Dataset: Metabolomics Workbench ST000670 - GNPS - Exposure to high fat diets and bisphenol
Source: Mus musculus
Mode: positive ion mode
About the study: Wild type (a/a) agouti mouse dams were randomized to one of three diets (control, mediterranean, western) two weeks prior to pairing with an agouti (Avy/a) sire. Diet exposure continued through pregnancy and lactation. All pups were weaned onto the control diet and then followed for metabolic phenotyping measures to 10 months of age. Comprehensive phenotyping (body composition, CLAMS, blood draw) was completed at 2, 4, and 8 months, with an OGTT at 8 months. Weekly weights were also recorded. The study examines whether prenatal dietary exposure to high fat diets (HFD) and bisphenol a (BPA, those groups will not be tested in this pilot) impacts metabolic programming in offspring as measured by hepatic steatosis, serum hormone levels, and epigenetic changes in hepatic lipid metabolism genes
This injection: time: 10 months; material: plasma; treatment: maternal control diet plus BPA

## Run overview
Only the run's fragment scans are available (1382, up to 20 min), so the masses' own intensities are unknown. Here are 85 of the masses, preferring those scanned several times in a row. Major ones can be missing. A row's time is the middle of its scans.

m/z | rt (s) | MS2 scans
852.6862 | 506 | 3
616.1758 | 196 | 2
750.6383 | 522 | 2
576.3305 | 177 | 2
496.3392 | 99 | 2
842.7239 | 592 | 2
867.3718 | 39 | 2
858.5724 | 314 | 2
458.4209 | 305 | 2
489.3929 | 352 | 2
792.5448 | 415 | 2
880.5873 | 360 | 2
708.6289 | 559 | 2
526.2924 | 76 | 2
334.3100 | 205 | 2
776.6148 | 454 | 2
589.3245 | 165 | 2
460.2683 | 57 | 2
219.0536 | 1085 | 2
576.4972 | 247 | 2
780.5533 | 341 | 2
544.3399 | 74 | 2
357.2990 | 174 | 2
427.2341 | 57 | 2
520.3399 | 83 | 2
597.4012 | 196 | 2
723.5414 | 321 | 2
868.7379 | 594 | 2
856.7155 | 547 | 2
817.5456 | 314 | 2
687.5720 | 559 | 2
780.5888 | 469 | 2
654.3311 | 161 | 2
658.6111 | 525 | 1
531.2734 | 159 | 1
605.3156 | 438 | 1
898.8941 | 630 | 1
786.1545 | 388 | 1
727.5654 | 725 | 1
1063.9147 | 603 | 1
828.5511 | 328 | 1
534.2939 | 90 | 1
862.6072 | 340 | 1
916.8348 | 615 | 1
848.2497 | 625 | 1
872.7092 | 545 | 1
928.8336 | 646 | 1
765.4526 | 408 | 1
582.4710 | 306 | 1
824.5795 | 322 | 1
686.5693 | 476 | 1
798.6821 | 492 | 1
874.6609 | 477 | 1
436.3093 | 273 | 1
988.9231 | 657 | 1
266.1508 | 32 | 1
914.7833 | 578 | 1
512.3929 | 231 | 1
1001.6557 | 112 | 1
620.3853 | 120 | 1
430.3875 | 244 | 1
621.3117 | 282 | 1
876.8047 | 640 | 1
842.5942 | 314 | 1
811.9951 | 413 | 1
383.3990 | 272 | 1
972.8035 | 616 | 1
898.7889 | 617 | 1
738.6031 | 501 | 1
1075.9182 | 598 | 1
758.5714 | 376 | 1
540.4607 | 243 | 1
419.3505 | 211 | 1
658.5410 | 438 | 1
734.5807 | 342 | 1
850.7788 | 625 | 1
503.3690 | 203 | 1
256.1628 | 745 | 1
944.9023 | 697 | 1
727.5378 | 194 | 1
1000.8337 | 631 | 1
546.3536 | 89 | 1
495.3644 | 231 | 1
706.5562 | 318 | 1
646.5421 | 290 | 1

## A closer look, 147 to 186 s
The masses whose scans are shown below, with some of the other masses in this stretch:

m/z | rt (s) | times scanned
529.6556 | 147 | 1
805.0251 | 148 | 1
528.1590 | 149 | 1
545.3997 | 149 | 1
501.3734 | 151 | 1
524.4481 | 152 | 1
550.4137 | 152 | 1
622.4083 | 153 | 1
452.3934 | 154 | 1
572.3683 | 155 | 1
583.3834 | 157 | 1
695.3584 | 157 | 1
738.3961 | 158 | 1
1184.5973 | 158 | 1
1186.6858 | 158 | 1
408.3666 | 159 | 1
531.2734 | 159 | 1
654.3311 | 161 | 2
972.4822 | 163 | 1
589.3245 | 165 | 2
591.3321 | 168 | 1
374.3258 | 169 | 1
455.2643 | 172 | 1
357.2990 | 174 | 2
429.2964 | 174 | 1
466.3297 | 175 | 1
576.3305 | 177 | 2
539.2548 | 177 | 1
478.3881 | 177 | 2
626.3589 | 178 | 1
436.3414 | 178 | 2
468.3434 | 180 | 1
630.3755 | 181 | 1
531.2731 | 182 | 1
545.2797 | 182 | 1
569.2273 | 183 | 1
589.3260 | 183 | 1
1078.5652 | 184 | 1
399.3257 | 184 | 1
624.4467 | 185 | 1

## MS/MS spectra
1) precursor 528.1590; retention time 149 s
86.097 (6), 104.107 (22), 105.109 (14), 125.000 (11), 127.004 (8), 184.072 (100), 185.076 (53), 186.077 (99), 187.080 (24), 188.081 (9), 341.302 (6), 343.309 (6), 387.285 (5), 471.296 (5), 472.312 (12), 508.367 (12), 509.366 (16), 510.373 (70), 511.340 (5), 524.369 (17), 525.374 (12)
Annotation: Low-mass fragments fit 104.107 C5H14NO+, 86.097 C5H12N+.

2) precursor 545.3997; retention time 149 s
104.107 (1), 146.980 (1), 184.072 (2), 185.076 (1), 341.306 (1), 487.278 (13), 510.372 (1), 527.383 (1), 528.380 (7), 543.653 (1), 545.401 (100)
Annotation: Tentative composition C28H58NaO8+. This ion alone may not settle the call.

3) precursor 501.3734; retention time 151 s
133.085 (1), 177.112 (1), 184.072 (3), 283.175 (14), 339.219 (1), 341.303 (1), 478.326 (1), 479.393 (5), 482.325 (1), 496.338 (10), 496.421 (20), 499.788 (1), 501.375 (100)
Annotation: Tentative composition C26H54NaO7+.

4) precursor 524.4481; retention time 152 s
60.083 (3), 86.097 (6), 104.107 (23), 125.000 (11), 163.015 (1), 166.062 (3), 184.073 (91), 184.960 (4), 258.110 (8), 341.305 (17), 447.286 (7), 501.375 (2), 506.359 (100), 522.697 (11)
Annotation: Low-mass fragments fit 104.107 C5H14NO+, 86.097 C5H12N+.

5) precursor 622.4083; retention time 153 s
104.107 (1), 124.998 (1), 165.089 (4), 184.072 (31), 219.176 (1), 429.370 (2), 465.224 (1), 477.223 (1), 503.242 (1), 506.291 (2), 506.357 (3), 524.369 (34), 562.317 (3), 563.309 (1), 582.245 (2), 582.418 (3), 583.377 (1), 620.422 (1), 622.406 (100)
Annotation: Likely the lipid PC 23:1;O (C31H60NO9P, [M+H]+).
Peaks: m/z 622.406 precursor; m/z 524.369 C26H55NO7P+ (loss of C5H6O2); m/z 506.357 C26H53NO6P+ (loss of C5H8O3); m/z 506.291 C24H45NO8P+ (loss of C7H16O); m/z 429.370 C29H49O2+; m/z 184.072 C5H15NO4P+; m/z 165.089 C10H13O2+

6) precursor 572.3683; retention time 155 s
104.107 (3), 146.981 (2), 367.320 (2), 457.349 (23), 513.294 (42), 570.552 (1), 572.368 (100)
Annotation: C28H56NNaO7P+; most likely C28H56NO7P as [M+Na]+. No structure assigned. Likely class: Glycerophospholipids.
Peaks: m/z 572.368 precursor; m/z 513.294 C25H47NaO7P+ (loss of C3H9N); m/z 146.981 C2H5NaO4P+; m/z 104.107 C5H14NO+

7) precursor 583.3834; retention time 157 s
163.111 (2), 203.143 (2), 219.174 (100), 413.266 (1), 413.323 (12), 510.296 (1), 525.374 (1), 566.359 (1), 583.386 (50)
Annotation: Tentative composition C33H51N4O5+.
Ranked candidates for C33H47N3O5 [M+NH4]+: CC(C)(C)c1cc(Cn2c(=O)[nH]c(=O)n(Cc3cc(C(C)(C)C)c(O)c(C(C)(C)C)c3)c2=O)cc(C(C)(C)C)c1O 46%; other 54%
Peaks: m/z 583.386 precursor; m/z 219.174 C15H23O+

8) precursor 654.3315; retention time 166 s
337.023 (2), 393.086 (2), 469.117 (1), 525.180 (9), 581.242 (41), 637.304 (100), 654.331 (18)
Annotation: Tentative composition C33H54NO8P2+.
Ranked candidates for C33H50O8P2 [M+NH4]+: CC(C)(C)c1ccc(OP2(=O)OCC3(CO2)COP(=O)(Oc2ccc(C(C)(C)C)cc2C(C)(C)C)OC3)c(C(C)(C)C)c1 38%; other 62%
Peaks: m/z 654.331 precursor; m/z 637.304 C33H51O8P2+ (loss of NH3); m/z 581.242 C29H43O8P2+ (loss of C4H11N); m/z 525.180 C25H35O8P2+ (loss of C8H19N)

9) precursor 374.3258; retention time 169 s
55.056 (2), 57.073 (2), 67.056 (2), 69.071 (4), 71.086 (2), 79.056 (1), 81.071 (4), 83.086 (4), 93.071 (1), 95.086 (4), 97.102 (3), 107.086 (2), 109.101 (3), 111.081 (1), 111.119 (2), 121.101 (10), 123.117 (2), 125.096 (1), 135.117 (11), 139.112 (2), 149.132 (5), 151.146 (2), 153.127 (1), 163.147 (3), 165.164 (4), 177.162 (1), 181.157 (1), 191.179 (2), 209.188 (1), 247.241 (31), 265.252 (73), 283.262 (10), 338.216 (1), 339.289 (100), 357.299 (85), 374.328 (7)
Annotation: Lipid MG 18:1 (C21H40O4, [M+NH4]+); chains and positions are not fixed.
Peaks: m/z 374.328 precursor; m/z 357.299 C21H41O4+ (loss of NH3); m/z 339.289 C21H39O3+ (loss of H2O + NH3); m/z 283.262 C18H35O2+ (loss of C3H9NO2); m/z 265.252 C18H33O+; m/z 247.241 C18H31+; m/z 149.132 C11H17+; m/z 135.117 C10H15+; m/z 121.101 C9H13+; m/z 69.071 C5H9+

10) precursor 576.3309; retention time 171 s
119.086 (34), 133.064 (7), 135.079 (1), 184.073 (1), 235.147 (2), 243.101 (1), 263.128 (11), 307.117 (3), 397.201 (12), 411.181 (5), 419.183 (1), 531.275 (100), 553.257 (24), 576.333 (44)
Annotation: Candidate ion formulas, none certain: C28H51NO9P+, score 0.14. Precursor loses C2H7N to 531.275. Low-mass fragments fit 119.086 C9H11+.

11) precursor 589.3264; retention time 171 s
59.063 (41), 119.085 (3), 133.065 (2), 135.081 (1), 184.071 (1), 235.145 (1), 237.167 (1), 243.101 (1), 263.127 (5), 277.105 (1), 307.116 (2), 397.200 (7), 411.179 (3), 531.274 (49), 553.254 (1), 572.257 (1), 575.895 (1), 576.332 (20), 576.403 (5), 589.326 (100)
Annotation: Tentative composition C35H45N2O6+. This ion alone may not settle the call.

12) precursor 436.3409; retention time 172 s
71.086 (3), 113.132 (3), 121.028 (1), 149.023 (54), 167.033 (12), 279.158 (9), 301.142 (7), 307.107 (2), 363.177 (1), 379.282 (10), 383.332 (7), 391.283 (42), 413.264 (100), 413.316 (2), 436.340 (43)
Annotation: C26H46NO4+; most likely C26H42O4 as [M+NH4]+. No structure assigned. Likely class: Benzene and substituted derivatives. A better scan would help confirm this.
Peaks: m/z 436.340 precursor; m/z 391.283 C24H39O4+ (loss of C2H7N); m/z 379.282 C23H39O4+ (loss of C3H7N); m/z 279.158 C16H23O4+ (loss of C10H23N); m/z 167.033 C8H7O4+; m/z 149.023 C8H5O3+

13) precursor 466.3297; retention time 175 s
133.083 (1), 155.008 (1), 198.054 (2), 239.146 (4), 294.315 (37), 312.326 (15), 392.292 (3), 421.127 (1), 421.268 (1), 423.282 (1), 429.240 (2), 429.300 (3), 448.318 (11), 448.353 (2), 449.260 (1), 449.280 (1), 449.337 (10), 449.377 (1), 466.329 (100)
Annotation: C23H49NO6P+; most likely C23H48NO6P as [M+H]+. No structure assigned. Likely class: Glycerophospholipids.
Peaks: m/z 466.329 precursor; m/z 448.318 C23H47NO5P+ (loss of H2O); m/z 392.292 C20H43NO4P+ (loss of C3H6O2); m/z 312.326 C20H42NO+ (loss of C3H7O5P); m/z 294.315 C20H40N+ (loss of C3H9O6P)

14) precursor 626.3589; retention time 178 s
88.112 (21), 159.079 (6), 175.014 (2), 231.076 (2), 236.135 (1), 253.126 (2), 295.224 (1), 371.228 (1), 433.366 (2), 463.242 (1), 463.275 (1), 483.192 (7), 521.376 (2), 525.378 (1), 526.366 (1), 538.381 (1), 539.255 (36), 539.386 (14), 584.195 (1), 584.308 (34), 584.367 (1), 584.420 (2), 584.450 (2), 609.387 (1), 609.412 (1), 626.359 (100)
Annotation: Precursor loses C3H6 to 584.308. Low-mass fragments fit 88.112 C5H14N+.

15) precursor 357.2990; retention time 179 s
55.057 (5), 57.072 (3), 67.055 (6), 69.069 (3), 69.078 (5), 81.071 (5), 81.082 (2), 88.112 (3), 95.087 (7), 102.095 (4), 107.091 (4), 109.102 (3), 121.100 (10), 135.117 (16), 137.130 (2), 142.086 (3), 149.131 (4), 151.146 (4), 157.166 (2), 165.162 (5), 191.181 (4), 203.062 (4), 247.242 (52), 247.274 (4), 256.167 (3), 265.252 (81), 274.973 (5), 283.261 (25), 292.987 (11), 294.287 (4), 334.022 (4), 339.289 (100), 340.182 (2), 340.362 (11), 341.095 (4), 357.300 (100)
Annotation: Elutes with scan 9, and together they fit one molecule, C21H40O4, as [M+NH4]+ there and [M+H]+ here. The ion is then C21H41O4+.
Peaks: m/z 357.300 precursor; m/z 339.289 C21H39O3+ (loss of H2O); m/z 283.261 C18H35O2+ (loss of C3H6O2); m/z 265.252 C18H33O+ (loss of C3H8O3); m/z 247.242 C18H31+; m/z 149.131 C11H17+; m/z 135.117 C10H15+; m/z 121.100 C9H13+; m/z 81.071 C6H9+; m/z 67.055 C5H7+

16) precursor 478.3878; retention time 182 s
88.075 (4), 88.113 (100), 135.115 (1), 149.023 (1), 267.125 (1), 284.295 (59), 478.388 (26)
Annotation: Tentative composition C29H52NO4+. Likely class: Steroids and steroid derivatives.
Peaks: m/z 478.388 precursor; m/z 284.295 C18H38NO+ (loss of C11H14O3); m/z 88.113 C5H14N+; m/z 88.075 C4H10NO+

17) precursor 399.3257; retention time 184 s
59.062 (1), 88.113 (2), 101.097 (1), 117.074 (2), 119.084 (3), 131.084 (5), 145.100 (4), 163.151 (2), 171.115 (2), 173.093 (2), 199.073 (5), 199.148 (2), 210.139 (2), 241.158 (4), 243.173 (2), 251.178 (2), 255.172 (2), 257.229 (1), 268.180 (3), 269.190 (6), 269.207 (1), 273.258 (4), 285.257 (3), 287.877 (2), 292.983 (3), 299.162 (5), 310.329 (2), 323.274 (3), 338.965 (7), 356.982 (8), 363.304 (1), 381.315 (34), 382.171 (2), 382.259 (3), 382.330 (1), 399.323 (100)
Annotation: Composition C27H43O2+; not identified further. Likely class: Steroids and steroid derivatives.
Peaks: m/z 399.323 precursor; m/z 381.315 C27H41O+ (loss of H2O); m/z 323.274 C24H35+ (loss of C3H8O2); m/z 285.257 C21H33+ (loss of C6H10O2); m/z 273.258 C20H33+ (loss of C7H10O2); m/z 269.190 C19H25O+ (loss of C8H18O); m/z 255.172 C18H23O+ (loss of C9H20O); m/z 243.173 C17H23O+ (loss of C10H20O); m/z 241.158 C17H21O+ (loss of C10H22O); m/z 199.148 C15H19+; m/z 171.115 C13H15+; m/z 145.100 C11H13+; m/z 119.084 C9H11+; m/z 101.097 C6H13O+

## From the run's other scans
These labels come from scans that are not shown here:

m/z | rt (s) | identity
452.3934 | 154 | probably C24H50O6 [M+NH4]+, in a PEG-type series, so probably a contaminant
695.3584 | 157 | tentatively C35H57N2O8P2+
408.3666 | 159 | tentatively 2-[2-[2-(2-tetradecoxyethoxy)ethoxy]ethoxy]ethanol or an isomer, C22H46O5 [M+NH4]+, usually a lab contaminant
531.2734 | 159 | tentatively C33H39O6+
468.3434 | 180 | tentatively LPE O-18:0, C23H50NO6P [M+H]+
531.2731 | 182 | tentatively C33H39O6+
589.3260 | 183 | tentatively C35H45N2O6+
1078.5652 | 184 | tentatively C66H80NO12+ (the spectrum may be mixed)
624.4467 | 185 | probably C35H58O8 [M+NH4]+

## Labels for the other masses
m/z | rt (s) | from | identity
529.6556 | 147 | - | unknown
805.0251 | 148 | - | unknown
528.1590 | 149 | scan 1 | unknown
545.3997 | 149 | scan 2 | tentatively C28H58NaO8+
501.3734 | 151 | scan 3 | tentatively C26H54NaO7+
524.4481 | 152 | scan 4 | unknown
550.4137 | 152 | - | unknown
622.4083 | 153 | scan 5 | likely PC 23:1;O, C31H60NO9P [M+H]+
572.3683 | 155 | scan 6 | probably C28H56NO7P [M+Na]+
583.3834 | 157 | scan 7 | tentatively C33H51N4O5+
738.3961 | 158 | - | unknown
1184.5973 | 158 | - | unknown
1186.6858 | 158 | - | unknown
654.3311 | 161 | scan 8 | tentatively C33H54NO8P2+
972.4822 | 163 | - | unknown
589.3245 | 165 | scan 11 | tentatively C35H45N2O6+
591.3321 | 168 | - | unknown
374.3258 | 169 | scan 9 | MG 18:1, C21H40O4 [M+NH4]+
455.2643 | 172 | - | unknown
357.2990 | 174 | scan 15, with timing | probably [M+H]+ of the molecule that gives 374.3258 (MG 18:1)
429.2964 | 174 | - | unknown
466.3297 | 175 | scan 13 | probably C23H48NO6P [M+H]+
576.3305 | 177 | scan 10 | unknown
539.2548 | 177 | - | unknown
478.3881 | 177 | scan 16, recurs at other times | tentatively C29H52NO4+ (perhaps background, or a peak's tail)
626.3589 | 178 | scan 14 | unknown
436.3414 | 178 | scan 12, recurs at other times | probably C26H42O4 [M+NH4]+ (perhaps background, or a peak's tail)
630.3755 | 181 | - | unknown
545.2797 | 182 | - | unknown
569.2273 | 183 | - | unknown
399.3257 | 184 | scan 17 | C27H43O2+

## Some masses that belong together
- At 169 s, 2 masses probably come from one molecule, MG 18:1 (C21H40O4): 374.3258 [M+NH4]+ and 357.2990 [M+H]+.